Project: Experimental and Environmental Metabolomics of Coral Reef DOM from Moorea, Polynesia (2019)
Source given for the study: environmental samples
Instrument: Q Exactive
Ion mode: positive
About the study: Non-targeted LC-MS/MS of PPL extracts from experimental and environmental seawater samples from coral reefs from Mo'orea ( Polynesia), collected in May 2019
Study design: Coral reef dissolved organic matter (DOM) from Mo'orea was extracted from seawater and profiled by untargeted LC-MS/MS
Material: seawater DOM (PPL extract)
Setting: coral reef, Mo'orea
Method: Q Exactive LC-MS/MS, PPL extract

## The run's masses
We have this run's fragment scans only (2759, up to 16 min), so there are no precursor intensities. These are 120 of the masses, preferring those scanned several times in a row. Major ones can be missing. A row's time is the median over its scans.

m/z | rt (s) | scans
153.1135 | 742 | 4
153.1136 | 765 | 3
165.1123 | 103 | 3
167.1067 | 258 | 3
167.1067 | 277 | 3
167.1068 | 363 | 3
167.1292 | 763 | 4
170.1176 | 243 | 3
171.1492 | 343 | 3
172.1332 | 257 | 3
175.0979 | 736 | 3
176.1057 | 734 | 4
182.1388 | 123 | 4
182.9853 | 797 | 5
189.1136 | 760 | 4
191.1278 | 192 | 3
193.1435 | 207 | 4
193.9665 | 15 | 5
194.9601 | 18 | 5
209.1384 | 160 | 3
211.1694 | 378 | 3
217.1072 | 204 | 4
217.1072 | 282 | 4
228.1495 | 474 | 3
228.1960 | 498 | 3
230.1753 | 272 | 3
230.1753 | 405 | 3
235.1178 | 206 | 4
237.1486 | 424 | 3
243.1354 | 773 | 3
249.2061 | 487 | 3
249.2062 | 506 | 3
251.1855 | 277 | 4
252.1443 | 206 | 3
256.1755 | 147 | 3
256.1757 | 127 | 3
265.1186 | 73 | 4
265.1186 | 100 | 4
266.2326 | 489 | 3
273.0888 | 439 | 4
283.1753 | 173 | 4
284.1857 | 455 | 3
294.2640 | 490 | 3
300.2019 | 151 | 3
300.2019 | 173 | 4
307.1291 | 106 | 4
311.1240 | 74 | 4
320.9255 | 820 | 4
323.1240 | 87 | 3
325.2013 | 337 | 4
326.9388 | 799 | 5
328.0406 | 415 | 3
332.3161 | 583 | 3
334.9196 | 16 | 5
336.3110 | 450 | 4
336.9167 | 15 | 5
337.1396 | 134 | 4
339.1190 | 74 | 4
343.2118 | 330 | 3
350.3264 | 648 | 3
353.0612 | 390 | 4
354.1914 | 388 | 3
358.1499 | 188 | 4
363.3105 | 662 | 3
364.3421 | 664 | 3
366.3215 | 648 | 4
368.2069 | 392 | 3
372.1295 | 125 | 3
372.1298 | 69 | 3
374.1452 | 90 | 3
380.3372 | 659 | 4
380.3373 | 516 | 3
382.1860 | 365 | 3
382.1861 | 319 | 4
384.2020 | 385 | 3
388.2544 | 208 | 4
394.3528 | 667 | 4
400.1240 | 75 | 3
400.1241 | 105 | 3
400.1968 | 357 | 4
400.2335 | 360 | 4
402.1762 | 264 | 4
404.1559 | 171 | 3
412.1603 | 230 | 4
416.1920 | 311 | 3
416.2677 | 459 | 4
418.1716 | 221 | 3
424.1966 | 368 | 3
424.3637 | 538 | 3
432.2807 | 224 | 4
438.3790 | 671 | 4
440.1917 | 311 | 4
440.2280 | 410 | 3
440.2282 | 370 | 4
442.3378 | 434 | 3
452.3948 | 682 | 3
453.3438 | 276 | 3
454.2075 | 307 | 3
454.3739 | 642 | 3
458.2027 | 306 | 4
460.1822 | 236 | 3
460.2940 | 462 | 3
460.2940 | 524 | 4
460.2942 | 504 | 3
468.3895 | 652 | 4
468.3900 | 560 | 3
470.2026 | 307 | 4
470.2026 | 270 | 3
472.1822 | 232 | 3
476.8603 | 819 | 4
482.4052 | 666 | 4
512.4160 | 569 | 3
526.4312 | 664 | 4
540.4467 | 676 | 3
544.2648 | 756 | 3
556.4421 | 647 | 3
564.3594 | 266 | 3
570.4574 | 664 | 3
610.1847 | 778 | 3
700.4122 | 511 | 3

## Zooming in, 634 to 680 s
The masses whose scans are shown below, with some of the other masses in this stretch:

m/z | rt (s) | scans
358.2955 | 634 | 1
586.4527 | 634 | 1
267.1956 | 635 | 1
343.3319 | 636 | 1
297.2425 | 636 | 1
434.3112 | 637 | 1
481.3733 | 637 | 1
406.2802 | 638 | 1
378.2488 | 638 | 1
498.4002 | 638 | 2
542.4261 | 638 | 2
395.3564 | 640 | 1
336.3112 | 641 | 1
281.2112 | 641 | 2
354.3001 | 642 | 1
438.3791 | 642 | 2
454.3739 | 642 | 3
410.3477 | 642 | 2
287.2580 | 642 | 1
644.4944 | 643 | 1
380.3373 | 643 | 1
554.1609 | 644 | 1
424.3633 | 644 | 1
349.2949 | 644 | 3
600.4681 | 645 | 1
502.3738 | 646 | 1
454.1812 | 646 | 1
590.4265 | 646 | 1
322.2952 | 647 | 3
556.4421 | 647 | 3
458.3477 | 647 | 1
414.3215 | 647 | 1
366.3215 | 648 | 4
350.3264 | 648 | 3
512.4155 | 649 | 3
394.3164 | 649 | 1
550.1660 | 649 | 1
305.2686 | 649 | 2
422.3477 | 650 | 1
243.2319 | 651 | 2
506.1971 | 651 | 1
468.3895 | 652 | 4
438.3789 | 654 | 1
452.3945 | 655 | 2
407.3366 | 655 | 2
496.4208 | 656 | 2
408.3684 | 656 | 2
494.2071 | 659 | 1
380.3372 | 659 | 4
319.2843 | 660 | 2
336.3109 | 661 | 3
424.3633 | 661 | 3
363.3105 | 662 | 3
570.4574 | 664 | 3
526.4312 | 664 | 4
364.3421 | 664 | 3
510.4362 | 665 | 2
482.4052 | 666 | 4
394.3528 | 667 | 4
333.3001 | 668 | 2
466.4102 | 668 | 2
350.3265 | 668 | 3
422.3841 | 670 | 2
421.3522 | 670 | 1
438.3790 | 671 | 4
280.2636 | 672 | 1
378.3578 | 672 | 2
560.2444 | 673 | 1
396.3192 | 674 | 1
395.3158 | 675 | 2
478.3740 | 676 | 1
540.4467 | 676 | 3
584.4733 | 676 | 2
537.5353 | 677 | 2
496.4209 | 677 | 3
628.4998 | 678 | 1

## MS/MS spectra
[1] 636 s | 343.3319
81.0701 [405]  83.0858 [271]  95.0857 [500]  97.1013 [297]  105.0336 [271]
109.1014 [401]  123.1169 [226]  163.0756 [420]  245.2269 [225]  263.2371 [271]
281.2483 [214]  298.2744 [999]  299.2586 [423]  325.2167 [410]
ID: Neutral losses: C2H7N to 298.2744. Low-mass fragments fit 123.1169 C9H15+, 109.1014 C8H13+, 97.1013 C7H13+, 95.0857 C7H11+, 83.0858 C6H11+, 81.0701 C6H9+. Formula: undetermined. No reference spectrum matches.

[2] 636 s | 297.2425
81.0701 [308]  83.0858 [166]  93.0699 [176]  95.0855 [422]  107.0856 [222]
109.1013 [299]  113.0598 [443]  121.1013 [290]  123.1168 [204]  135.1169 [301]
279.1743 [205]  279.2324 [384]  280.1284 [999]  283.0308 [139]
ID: Ion formula C18H33O3+; adduct and structure open. (p = 1.00).
Fragment ions: 279.2324 = C18H31O2+ (loss of H2O) | 135.1169 = C10H15+ (loss of C8H18O3) | 123.1168 = C9H15+ (loss of C9H18O3) | 121.1013 = C9H13+ (loss of C9H20O3) | 113.0598 = C6H9O2+ (loss of C12H24O) | 109.1013 = C8H13+ (loss of C10H20O3) | 107.0856 = C8H11+ (loss of C10H22O3) | 95.0855 = C7H11+ | 93.0699 = C7H9+ | 83.0858 = C6H11+ | 81.0701 = C6H9+

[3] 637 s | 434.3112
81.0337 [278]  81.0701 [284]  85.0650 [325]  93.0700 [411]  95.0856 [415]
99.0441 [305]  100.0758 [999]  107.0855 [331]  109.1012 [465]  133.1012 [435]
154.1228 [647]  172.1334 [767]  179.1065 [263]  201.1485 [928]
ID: Ion formula probably C22H44NO7+. (p = 0.72).
Fragment ions: 201.1485 = C11H21O3+ | 179.1065 = C11H15O2+ | 172.1334 = C9H18NO2+ | 154.1228 = C9H16NO+ | 133.1012 = C10H13+ | 109.1012 = C8H13+ | 107.0855 = C8H11+ | 99.0441 = C5H7O2+ | 95.0856 = C7H11+ | 93.0700 = C7H9+ | 85.0650 = C5H9O+ | 81.0701 = C6H9+ | 81.0337 = C5H5O+

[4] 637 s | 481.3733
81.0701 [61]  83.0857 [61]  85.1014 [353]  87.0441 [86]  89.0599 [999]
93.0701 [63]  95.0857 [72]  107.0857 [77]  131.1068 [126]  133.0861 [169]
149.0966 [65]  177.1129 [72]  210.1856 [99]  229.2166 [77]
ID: Ion C25H53O8+, likely [M+H]+ of C25H52O8; structure open. (p = 0.86). Class: Organooxygen compounds.
Candidates for C25H52O8 [M+H]+, with the chance of each: CCCCCCCCCCOCCOCCOCCOCCOCCOCCOCCOC 6% | CCCCCCCCCCOCCOCCOCC(C)OCCOCCOCCOCCO (in silico) 6% | something else 88%
Fragment ions: 229.2166 = C14H29O2+ | 177.1129 = C8H17O4+ | 149.0966 = C10H13O+ | 133.0861 = C6H13O3+ | 131.1068 = C7H15O2+ | 107.0857 = C8H11+ | 95.0857 = C7H11+ | 93.0701 = C7H9+ | 89.0599 = C4H9O2+ | 87.0441 = C4H7O2+ | 85.1014 = C6H13+ | 83.0857 = C6H11+ | 81.0701 = C6H9+

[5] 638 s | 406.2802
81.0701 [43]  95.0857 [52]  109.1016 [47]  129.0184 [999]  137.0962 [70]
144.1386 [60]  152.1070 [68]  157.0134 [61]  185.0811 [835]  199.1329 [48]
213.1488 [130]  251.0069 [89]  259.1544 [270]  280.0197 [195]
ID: [M+NH4]+ of C20H36O7; a weak lead is CCCCCCOC(=O)C(O)(CC(=O)OCCCC)CC(=O)OCCCC or something close to it. (p = 0.53). Class: Carboxylic acids and derivatives.
Candidates for C20H36O7 [M+NH4]+, with the chance of each: CCCCCCOC(=O)C(O)(CC(=O)OCCCC)CC(=O)OCCCC 25% | CCCCCCOC(=O)CC(O)(CC(=O)OCCCC)C(=O)OCCCC (in silico) 10% | something else 65%
Fragment ions: 259.1544 = C13H23O5+ (loss of C7H17NO2) | 213.1488 = C12H21O3+ (loss of C8H19NO4) | 199.1329 = C11H19O3+ | 185.0811 = C9H13O4+ | 157.0134 = C6H5O5+ | 152.1070 = C9H14NO+ | 137.0962 = C9H13O+ | 129.0184 = C5H5O4+ | 109.1016 = C8H13+ | 95.0857 = C7H11+ | 81.0701 = C6H9+

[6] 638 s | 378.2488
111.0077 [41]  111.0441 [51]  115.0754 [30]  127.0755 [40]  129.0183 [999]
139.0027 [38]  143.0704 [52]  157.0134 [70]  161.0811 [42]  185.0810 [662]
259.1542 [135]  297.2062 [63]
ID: [M+NH4]+ of C18H32O7; best candidate, uncertain: Tributyl citrate, CCCCOC(=O)CC(O)(CC(=O)OCCCC)C(=O)OCCCC. (p = 0.60). Class: Carboxylic acids and derivatives.
Candidates for C18H32O7 [M+NH4]+, with the chance of each: Tributyl citrate, CCCCOC(=O)CC(O)(CC(=O)OCCCC)C(=O)OCCCC 60% | tris(2-methylpropyl) 2-hydroxypropane-1,2,3-tricarboxylate, CC(C)COC(=O)CC(O)(CC(=O)OCC(C)C)C(=O)OCC(C)C 10% | CCCCOC(=O)CC(O)(CC(=O)OCC(C)C)C(=O)OCC(C)C 4% | something else 26%
Fragment ions: 297.2062 = C17H29O4+ | 259.1542 = C13H23O5+ (loss of C5H13NO2) | 185.0810 = C9H13O4+ | 161.0811 = C7H13O4+ | 157.0134 = C6H5O5+ | 143.0704 = C7H11O3+ | 129.0183 = C5H5O4+ | 127.0755 = C7H11O2+ | 111.0441 = C6H7O2+ | 111.0077 = C5H3O3+

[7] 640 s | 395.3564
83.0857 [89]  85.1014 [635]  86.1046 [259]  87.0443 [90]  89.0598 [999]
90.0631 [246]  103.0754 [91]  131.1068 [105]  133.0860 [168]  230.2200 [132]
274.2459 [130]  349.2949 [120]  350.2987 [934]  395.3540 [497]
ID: Ion C21H48NO5+, likely [M+NH4]+ of C21H44O5; structure open. What was isolated is the M+1 isotope of that ion. (p = 0.84)

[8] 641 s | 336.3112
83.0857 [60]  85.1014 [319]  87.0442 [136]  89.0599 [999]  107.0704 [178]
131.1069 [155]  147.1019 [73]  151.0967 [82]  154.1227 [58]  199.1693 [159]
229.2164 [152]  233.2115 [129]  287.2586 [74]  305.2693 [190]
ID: Ion C18H42NO4+, likely [M+NH4]+ of C18H38O4; structure open. (p = 0.89).
Fragment ions: 305.2693 = C17H37O4+ (loss of CH5N) | 287.2586 = C17H35O3+ | 233.2115 = C13H29O3+ (loss of C5H13NO) | 154.1227 = C9H16NO+ | 151.0967 = C6H15O4+ (loss of C12H27N) | 147.1019 = C7H15O3+ | 131.1069 = C7H15O2+ | 107.0704 = C4H11O3+ | 87.0442 = C4H7O2+ | 85.1014 = C6H13+ | 83.0857 = C6H11+

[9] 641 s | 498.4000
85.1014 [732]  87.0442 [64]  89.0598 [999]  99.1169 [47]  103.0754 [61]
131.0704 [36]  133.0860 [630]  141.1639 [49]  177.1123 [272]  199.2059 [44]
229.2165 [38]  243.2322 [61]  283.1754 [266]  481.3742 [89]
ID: Elutes with scan 4, and together they fit one molecule, C25H52O8, as [M+H]+ there and [M+NH4]+ here. [M+NH4]+ of C25H52O8; a weak lead is CCCCCCCCCCCOCCOCCOCCOCCOCCOCCOCCO or something close to it. (p = 0.50). Class: Organooxygen compounds.
Fragment ions: 481.3742 = C25H53O8+ (loss of NH3) | 283.1754 = C12H27O7+ | 243.2322 = C15H31O2+ | 199.2059 = C13H27O+ | 177.1123 = C8H17O4+ | 141.1639 = C10H21+ | 133.0860 = C6H13O3+ | 103.0754 = C5H11O2+ | 99.1169 = C7H15+ | 89.0598 = C4H9O2+ | 87.0442 = C4H7O2+ | 85.1014 = C6H13+

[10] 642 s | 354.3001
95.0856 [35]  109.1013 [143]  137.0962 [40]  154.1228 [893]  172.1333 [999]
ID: [M+H]+ of C21H39NO3; a weak lead is 2-[1-[(dodecanoylamino)methyl]cyclohexyl]acetic acid, CCCCCCCCCCCC(=O)NCC1(CC(=O)O)CCCCC1 or something close to it. (p = 0.50).
Fragment ions: 172.1333 = C9H18NO2+ (loss of C12H22O) | 154.1228 = C9H16NO+ | 137.0962 = C9H13O+ | 109.1013 = C8H13+

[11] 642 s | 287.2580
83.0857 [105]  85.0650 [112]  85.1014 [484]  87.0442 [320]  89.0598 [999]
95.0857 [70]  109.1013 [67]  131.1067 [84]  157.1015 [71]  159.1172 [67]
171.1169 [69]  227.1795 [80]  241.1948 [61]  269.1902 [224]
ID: Ion formula probably C17H35O3+. (p = 0.58).
Fragment ions: 131.1067 = C7H15O2+ (loss of C10H20O) | 109.1013 = C8H13+ | 95.0857 = C7H11+ | 87.0442 = C4H7O2+ | 85.1014 = C6H13+ | 85.0650 = C5H9O+ | 83.0857 = C6H11+

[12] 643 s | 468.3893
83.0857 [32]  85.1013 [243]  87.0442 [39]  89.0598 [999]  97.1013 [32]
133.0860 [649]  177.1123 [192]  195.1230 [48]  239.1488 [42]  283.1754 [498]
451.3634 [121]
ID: Ion C24H54NO7+, likely [M+NH4]+ of C24H50O7; structure open. (p = 0.83). Class: Organooxygen compounds.
Candidates for C24H50O7 [M+NH4]+, with the chance of each: Hexaethylene glycol monododecyl ether, CCCCCCCCCCCCOCCOCCOCCOCCOCCOCCO 38% | CCCCCCCCCCC(C)OCCOCCOCCOCCOCCOCCO (in silico) 5% | something else 57%
Fragment ions: 451.3634 = C24H51O7+ (loss of NH3) | 283.1754 = C12H27O7+ (loss of C12H27N) | 239.1488 = C10H23O6+ | 195.1230 = C8H19O5+ | 85.1013 = C6H13+

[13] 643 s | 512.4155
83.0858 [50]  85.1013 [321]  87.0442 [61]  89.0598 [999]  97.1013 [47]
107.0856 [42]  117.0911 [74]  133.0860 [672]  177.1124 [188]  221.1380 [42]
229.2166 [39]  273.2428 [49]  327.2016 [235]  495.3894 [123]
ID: [M+NH4]+ of C26H54O8; a weak lead is Dodecylheptaglycol, CCCCCCCCCCCCOCCOCCOCCOCCOCCOCCOCCO or something close to it. (p = 0.69). Class: Organooxygen compounds.
Fragment ions: 495.3894 = C26H55O8+ (loss of NH3) | 327.2016 = C14H31O8+ (loss of C12H27N) | 273.2428 = C16H33O3+ | 221.1380 = C10H21O5+ | 177.1124 = C8H17O4+ | 133.0860 = C6H13O3+ | 117.0911 = C6H13O2+ | 107.0856 = C8H11+ | 97.1013 = C7H13+ | 89.0598 = C4H9O2+ | 87.0442 = C4H7O2+ | 85.1013 = C6H13+ | 83.0858 = C6H11+

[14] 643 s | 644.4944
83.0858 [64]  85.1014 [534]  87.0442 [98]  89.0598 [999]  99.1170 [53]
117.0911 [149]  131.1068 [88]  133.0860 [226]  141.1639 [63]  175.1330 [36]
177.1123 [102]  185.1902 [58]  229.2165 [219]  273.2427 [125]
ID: [M+NH4]+ of C32H66O11; a weak lead is CCCCCCCCCCCCOCCOCCOCCOCCOCCOCCOCCOCCOCCOCCO or something close to it. (p = 0.52). Class: Organooxygen compounds.
Fragment ions: 273.2427 = C16H33O3+ | 229.2165 = C14H29O2+ | 185.1902 = C12H25O+ | 177.1123 = C8H17O4+ | 141.1639 = C10H21+ | 133.0860 = C6H13O3+ | 131.1068 = C7H15O2+ | 117.0911 = C6H13O2+ | 99.1170 = C7H15+ | 89.0598 = C4H9O2+ | 87.0442 = C4H7O2+ | 85.1014 = C6H13+ | 83.0858 = C6H11+

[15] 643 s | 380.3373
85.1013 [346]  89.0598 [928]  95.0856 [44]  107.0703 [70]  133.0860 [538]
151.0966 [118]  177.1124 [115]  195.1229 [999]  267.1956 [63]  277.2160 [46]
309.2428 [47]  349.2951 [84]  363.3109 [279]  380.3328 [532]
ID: Neutral losses: NH3 to 363.3109. Low-mass fragments fit 151.0966 C6H15O4+, 133.0860 C6H13O3+, 107.0703 C4H11O3+, 89.0598 C4H9O2+, 85.1013 C6H13+. Possible markers: 133.0860 (polyethylene glycol unit), 89.0598 (polyethylene glycol unit). Formula: undetermined. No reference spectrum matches.

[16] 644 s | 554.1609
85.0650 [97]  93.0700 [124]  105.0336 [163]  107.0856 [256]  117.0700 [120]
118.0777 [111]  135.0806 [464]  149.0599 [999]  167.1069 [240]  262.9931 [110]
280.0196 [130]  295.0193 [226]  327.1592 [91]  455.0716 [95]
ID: Low-mass fragments fit 167.1069 C10H15O2+, 135.0806 C9H11O+, 117.0700 C9H9+, 107.0856 C8H11+, 93.0700 C7H9+, 85.0650 C5H9O+. Formula: undetermined. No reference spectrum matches.

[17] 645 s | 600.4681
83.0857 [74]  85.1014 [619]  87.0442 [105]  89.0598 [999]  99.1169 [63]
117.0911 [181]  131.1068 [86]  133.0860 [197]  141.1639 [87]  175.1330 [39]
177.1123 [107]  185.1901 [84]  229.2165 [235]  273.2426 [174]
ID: Likely Polidocanol, CCCCCCCCCCCCOCCOCCOCCOCCOCCOCCOCCOCCOCCO or a close isomer (C30H62O10, [M+NH4]+). (p = 0.86). Class: Organooxygen compounds.
Fragment ions: 273.2426 = C16H33O3+ | 229.2165 = C14H29O2+ | 185.1901 = C12H25O+ | 177.1123 = C8H17O4+ | 141.1639 = C10H21+ | 133.0860 = C6H13O3+ | 131.1068 = C7H15O2+ | 117.0911 = C6H13O2+ | 99.1169 = C7H15+ | 89.0598 = C4H9O2+ | 87.0442 = C4H7O2+ | 85.1014 = C6H13+ | 83.0857 = C6H11+

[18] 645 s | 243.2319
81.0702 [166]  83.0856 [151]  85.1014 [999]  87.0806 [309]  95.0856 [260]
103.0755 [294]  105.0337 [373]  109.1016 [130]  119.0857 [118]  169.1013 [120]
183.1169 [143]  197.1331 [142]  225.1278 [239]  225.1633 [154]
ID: Ion C15H31O2+, likely [M+H]+ of C15H30O2; structure open. (p = 0.76).
Fragment ions: 109.1016 = C8H13+ | 103.0755 = C5H11O2+ (loss of C10H20) | 95.0856 = C7H11+ | 87.0806 = C5H11O+ (loss of C10H20O) | 85.1014 = C6H13+ (loss of C9H18O2) | 83.0856 = C6H11+ (loss of C9H20O2) | 81.0702 = C6H9+

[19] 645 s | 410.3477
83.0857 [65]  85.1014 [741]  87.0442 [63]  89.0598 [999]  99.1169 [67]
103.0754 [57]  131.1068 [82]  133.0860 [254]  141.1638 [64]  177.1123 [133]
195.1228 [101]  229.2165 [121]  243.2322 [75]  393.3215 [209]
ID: [M+NH4]+ of C21H44O6; a weak lead is 2-[2-[2-[2-(2-undecoxyethoxy)ethoxy]ethoxy]ethoxy]ethanol, CCCCCCCCCCCOCCOCCOCCOCCOCCO or something close to it. (p = 0.51). Class: Organooxygen compounds.
Fragment ions: 393.3215 = C21H45O6+ (loss of NH3) | 195.1228 = C8H19O5+ | 141.1638 = C10H21+ | 131.1068 = C7H15O2+ | 103.0754 = C5H11O2+ | 99.1169 = C7H15+ | 87.0442 = C4H7O2+ | 85.1014 = C6H13+ | 83.0857 = C6H11+

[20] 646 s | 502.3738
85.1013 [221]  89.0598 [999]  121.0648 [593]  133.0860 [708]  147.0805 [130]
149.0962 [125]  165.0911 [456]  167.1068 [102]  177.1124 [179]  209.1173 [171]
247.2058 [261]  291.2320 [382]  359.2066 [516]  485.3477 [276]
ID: Ion C27H52NO7+, likely [M+NH4]+ of C27H48O7; structure open. (p = 1.00). Class: Benzene and substituted derivatives.
Candidates for C27H48O7 [M+NH4]+, with the chance of each: CCCCCCC(C)(C)c1ccc(OCCOCCOCCOCCOCCOCCO)cc1 21% | CCCCCCCCCc1ccc(OCCOCCOCCOCCOCCOCCO)cc1 14% | something else 65%
Fragment ions: 485.3477 = C27H49O7+ (loss of NH3) | 359.2066 = C18H31O7+ (loss of C9H21N) | 247.2058 = C17H27O+ | 209.1173 = C12H17O3+ | 167.1068 = C10H15O2+ | 165.0911 = C10H13O2+ | 149.0962 = C10H13O+ | 147.0805 = C10H11O+ | 121.0648 = C8H9O+ | 85.1013 = C6H13+

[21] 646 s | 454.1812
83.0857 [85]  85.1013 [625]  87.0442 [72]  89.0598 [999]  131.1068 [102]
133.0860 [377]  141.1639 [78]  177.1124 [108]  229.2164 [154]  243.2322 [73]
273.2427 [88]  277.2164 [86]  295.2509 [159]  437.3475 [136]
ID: Low-mass fragments fit 141.1639 C10H21+, 133.0860 C6H13O3+, 131.1068 C7H15O2+, 89.0598 C4H9O2+, 87.0442 C4H7O2+, 85.1013 C6H13+, 83.0857 C6H11+. Possible markers: 133.0860 (polyethylene glycol unit), 89.0598 (polyethylene glycol unit). Tentative formulas, best first: C16H34NNaO10P+, score 0.13. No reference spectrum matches.

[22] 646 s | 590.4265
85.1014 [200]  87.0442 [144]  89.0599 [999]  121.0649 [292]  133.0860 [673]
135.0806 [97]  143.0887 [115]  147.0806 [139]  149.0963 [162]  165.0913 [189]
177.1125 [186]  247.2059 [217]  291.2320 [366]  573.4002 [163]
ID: [M+NH4]+ of C31H56O9; a weak lead is CCCCCCCCCc1ccc(OCCOCCOCCOCCOCCOCCOCCOCCO)cc1 or something close to it. (p = 0.52). Class: Phenol ethers.
Candidates for C31H56O9 [M+NH4]+, with the chance of each: CCCCCCCCCc1ccc(OCCOCCOCCOCCOCCOCCOCCOCCO)cc1 30% | CCCCCCC(C)(C)c1ccc(OCCOCCOCCOCCOCCOCCOCCOCCO)cc1 20% | something else 50%
Fragment ions: 573.4002 = C31H57O9+ (loss of NH3) | 291.2320 = C19H31O2+ | 247.2059 = C17H27O+ | 165.0913 = C10H13O2+ | 149.0963 = C10H13O+ | 147.0806 = C10H11O+ | 135.0806 = C9H11O+ | 121.0649 = C8H9O+ | 87.0442 = C4H7O2+ | 85.1014 = C6H13+

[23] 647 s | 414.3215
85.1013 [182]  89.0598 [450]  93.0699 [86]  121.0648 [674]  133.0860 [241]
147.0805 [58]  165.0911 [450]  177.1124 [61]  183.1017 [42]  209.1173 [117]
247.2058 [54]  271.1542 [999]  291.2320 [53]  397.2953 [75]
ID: Ion C23H44NO5+, likely [M+NH4]+ of C23H40O5; structure open. (p = 1.00).
Fragment ions: 397.2953 = C23H41O5+ (loss of NH3) | 271.1542 = C14H23O5+ (loss of C9H21N) | 209.1173 = C12H17O3+ | 183.1017 = C10H15O3+ | 165.0911 = C10H13O2+ | 147.0805 = C10H11O+ | 121.0648 = C8H9O+ | 93.0699 = C7H9+ | 85.1013 = C6H13+

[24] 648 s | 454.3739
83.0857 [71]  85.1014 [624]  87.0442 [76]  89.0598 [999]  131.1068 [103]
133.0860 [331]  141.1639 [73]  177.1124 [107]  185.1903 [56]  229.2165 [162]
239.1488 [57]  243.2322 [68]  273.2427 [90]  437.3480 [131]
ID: [M+NH4]+ of C23H48O7; a weak lead is CCCCCCCCCCCOCCOCCOCCOCCOCCOCCO or something close to it. (p = 0.51). Class: Organooxygen compounds.
Fragment ions: 437.3480 = C23H49O7+ (loss of NH3) | 243.2322 = C15H31O2+ | 239.1488 = C10H23O6+ | 229.2165 = C14H29O2+ | 185.1903 = C12H25O+ | 177.1124 = C8H17O4+ | 141.1639 = C10H21+ | 133.0860 = C6H13O3+ | 131.1068 = C7H15O2+ | 89.0598 = C4H9O2+ | 87.0442 = C4H7O2+ | 85.1014 = C6H13+ | 83.0857 = C6H11+

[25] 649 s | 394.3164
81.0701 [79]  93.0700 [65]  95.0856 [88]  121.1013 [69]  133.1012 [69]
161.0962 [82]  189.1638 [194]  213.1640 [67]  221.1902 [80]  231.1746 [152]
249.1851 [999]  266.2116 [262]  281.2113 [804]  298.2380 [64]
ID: Ion formula probably C20H44NO6+. A better scan would help confirm this. Much of the strong signal is not assigned to this ion.

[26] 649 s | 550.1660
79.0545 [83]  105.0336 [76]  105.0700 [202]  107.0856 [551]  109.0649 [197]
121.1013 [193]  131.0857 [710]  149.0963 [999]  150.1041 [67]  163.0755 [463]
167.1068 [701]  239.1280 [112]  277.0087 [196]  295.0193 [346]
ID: Low-mass fragments fit 167.1068 C10H15O2+, 149.0963 C10H13O+, 131.0857 C10H11+, 121.1013 C9H13+, 109.0649 C7H9O+, 107.0856 C8H11+, 105.0700 C8H9+, 79.0545 C6H7+. Tentative formulas, best first: C20H34NNaO13P+, score 0.24. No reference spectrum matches.

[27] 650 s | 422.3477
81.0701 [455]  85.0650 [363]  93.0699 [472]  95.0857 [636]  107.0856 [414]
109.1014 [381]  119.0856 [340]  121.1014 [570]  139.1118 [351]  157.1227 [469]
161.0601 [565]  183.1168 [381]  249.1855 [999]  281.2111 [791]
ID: Ion formula probably C22H48NO6+. A better scan would help confirm this. (p = 0.75).
Fragment ions: 183.1168 = C14H15+ | 157.1227 = C9H17O2+ | 139.1118 = C9H15O+ | 121.1014 = C9H13+ | 119.0856 = C9H11+ | 109.1014 = C8H13+ | 107.0856 = C8H11+ | 95.0857 = C7H11+ | 93.0699 = C7H9+ | 85.0650 = C5H9O+ | 81.0701 = C6H9+

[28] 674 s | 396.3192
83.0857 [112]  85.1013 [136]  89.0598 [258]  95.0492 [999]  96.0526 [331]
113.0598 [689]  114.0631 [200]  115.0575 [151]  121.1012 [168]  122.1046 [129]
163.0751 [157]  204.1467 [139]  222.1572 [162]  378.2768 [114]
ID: Low-mass fragments fit 121.1012 C9H13+, 113.0598 C6H9O2+, 95.0492 C6H7O+, 89.0598 C4H9O2+, 85.1013 C6H13+, 83.0857 C6H11+. Possible markers: 89.0598 (polyethylene glycol unit). Formula: undetermined. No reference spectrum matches.

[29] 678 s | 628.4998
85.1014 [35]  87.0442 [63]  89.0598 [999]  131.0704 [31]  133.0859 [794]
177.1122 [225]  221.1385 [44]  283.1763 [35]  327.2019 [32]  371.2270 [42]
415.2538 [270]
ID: Ion C32H70NO10+, likely [M+NH4]+ of C32H66O10; structure open. (p = 0.93). Class: Organooxygen compounds.
Candidates for C32H66O10 [M+NH4]+, with the chance of each: CCCCCCCCCCCCCCOCCOCCOCCOCCOCCOCCOCCOCCOCCO 50% | something else 50%
Fragment ions: 415.2538 = C18H39O10+ | 371.2270 = C16H35O9+ | 221.1385 = C10H21O5+ | 177.1122 = C8H17O4+ | 133.0859 = C6H13O3+ | 89.0598 = C4H9O2+ | 87.0442 = C4H7O2+

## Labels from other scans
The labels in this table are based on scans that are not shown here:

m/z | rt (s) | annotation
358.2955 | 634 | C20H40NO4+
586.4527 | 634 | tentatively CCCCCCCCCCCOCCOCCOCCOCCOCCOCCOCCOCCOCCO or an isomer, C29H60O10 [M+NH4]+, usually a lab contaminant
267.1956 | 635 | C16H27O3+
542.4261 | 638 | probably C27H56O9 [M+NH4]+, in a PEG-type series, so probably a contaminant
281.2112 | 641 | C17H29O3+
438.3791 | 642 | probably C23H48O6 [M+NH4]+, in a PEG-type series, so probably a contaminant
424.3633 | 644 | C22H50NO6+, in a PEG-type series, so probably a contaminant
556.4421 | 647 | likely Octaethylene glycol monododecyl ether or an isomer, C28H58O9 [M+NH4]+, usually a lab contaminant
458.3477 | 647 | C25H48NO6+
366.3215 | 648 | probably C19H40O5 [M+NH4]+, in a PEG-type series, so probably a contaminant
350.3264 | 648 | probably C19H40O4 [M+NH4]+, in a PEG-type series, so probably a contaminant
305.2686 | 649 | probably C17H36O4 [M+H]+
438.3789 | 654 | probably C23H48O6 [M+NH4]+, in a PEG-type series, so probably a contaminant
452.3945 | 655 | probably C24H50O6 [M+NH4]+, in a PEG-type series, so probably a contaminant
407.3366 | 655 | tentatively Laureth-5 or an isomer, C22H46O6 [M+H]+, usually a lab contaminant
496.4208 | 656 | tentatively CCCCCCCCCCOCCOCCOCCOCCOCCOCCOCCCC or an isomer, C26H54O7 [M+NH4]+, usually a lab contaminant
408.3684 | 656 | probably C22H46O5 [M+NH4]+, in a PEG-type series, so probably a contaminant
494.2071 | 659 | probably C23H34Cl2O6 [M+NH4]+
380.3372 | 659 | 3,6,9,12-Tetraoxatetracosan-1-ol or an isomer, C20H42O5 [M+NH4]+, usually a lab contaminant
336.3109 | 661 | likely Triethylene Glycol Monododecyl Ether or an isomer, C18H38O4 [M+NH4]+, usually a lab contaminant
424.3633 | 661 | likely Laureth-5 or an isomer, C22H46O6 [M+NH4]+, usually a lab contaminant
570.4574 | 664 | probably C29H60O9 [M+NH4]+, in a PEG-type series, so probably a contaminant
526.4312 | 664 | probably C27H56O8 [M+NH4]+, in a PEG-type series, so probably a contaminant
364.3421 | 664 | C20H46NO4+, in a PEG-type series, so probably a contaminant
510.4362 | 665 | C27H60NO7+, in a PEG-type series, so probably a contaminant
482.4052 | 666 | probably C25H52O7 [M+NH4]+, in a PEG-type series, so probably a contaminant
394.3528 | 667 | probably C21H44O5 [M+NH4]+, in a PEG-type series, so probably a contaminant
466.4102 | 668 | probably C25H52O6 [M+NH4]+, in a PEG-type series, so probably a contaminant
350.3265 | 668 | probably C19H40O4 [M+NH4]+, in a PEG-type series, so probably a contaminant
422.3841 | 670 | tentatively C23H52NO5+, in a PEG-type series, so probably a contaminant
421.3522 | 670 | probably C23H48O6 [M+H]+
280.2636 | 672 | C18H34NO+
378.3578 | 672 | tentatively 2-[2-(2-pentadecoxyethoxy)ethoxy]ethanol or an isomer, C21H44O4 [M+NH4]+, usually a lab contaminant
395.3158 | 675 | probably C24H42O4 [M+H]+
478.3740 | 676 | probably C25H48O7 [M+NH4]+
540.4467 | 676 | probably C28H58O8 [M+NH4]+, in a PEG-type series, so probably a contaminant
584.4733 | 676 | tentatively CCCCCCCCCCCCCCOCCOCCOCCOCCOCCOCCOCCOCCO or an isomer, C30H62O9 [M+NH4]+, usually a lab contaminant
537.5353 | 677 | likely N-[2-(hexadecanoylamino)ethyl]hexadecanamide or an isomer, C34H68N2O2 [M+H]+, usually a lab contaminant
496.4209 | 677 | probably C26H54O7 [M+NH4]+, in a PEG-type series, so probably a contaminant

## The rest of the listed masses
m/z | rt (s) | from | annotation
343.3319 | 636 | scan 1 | unassigned
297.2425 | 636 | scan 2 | C18H33O3+
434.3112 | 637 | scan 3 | tentatively C22H44NO7+
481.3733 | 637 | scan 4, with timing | probably [M+H]+ of the molecule that gives 498.4002 (tentatively CCCCCCCCCCCOCCOCCOCCOCCOCCOCCOCCO or an isomer), usually a lab contaminant
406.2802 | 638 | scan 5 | tentatively CCCCCCOC(=O)C(O)(CC(=O)OCCCC)CC(=O)OCCCC or an isomer, C20H36O7 [M+NH4]+, usually a lab contaminant
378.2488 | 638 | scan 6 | tentatively Tributyl citrate, C18H32O7 [M+NH4]+, usually a lab contaminant
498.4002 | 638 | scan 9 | tentatively CCCCCCCCCCCOCCOCCOCCOCCOCCOCCOCCO or an isomer, C25H52O8 [M+NH4]+, usually a lab contaminant
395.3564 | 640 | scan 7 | perhaps an isotope peak of C21H48NO5+
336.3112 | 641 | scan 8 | probably C18H38O4 [M+NH4]+, in a PEG-type series, so probably a contaminant
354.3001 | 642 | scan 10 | tentatively 2-[1-[(dodecanoylamino)methyl]cyclohexyl]acetic acid or an isomer, C21H39NO3 [M+H]+
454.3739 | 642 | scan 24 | tentatively CCCCCCCCCCCOCCOCCOCCOCCOCCOCCO or an isomer, C23H48O7 [M+NH4]+, usually a lab contaminant
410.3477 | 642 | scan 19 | tentatively 2-[2-[2-[2-(2-undecoxyethoxy)ethoxy]ethoxy]ethoxy]ethanol or an isomer, C21H44O6 [M+NH4]+, usually a lab contaminant
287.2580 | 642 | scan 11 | tentatively C17H35O3+
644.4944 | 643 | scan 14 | tentatively CCCCCCCCCCCCOCCOCCOCCOCCOCCOCCOCCOCCOCCOCCO or an isomer, C32H66O11 [M+NH4]+, usually a lab contaminant
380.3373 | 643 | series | likely an ethoxylated polymer, in a series 44.026 Da apart in neutral mass
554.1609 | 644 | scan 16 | unassigned
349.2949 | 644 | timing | probably [M+H]+ of the molecule that gives 366.3215 (C19H40O5), in a PEG-type series, so probably a contaminant
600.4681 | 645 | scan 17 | likely Polidocanol or an isomer, C30H62O10 [M+NH4]+, usually a lab contaminant
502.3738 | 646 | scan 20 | probably C27H48O7 [M+NH4]+
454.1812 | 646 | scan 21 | unassigned
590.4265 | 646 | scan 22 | tentatively CCCCCCCCCc1ccc(OCCOCCOCCOCCOCCOCCOCCOCCO)cc1 or an isomer, C31H56O9 [M+NH4]+, usually a lab contaminant
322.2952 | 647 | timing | probably [M+NH4]+ of the molecule that gives 305.2686 (C17H36O4)
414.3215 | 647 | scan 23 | probably C23H40O5 [M+NH4]+
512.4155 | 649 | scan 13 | tentatively Dodecylheptaglycol or an isomer, C26H54O8 [M+NH4]+, usually a lab contaminant
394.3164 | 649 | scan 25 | tentatively C20H44NO6+ (the spectrum may be mixed)
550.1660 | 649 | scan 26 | unassigned
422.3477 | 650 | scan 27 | tentatively C22H48NO6+
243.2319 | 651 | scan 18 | probably C15H30O2 [M+H]+
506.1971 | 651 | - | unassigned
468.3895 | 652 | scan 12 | probably C24H50O7 [M+NH4]+, in a PEG-type series, so probably a contaminant
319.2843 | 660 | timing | probably [M+H]+ of the molecule that gives 336.3109 (likely Triethylene Glycol Monododecyl Ether or an isomer), usually a lab contaminant
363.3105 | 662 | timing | probably [M+H]+ of the molecule that gives 380.3372 (3,6,9,12-Tetraoxatetracosan-1-ol or an isomer), usually a lab contaminant
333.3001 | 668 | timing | probably [M+H]+ of the molecule that gives 350.3265 (C19H40O4), in a PEG-type series, so probably a contaminant
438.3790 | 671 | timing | probably [M+NH4]+ of the molecule that gives 421.3522 (C23H48O6)
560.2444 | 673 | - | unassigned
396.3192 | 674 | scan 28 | unassigned
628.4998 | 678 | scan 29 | probably C32H66O10 [M+NH4]+, in a PEG-type series, so probably a contaminant

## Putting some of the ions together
- At 638 s, 2 masses probably come from one molecule, tentatively CCCCCCCCCCCOCCOCCOCCOCCOCCOCCOCCO or an isomer (C25H52O8), usually a lab contaminant: 498.4002 [M+NH4]+ and 481.3733 [M+H]+.
- At 648 s, 2 masses probably come from one molecule, C19H40O5, in a PEG-type series, so probably a contaminant: 366.3215 [M+NH4]+ and 349.2949 [M+H]+.
- At 649 s, 2 masses probably come from one molecule, C17H36O4: 305.2686 [M+H]+ and 322.2952 [M+NH4]+.
- At 659 s, 2 masses probably come from one molecule, 3,6,9,12-Tetraoxatetracosan-1-ol or an isomer (C20H42O5), usually a lab contaminant: 380.3372 [M+NH4]+ and 363.3105 [M+H]+.
- At 661 s, 2 masses probably come from one molecule, likely Triethylene Glycol Monododecyl Ether or an isomer (C18H38O4), usually a lab contaminant: 336.3109 [M+NH4]+ and 319.2843 [M+H]+.
- At 668 s, 2 masses probably come from one molecule, C19H40O4, in a PEG-type series, so probably a contaminant: 350.3265 [M+NH4]+ and 333.3001 [M+H]+.
- At 670 s, 2 masses probably come from one molecule, C23H48O6: 421.3522 [M+H]+ and 438.3790 [M+NH4]+.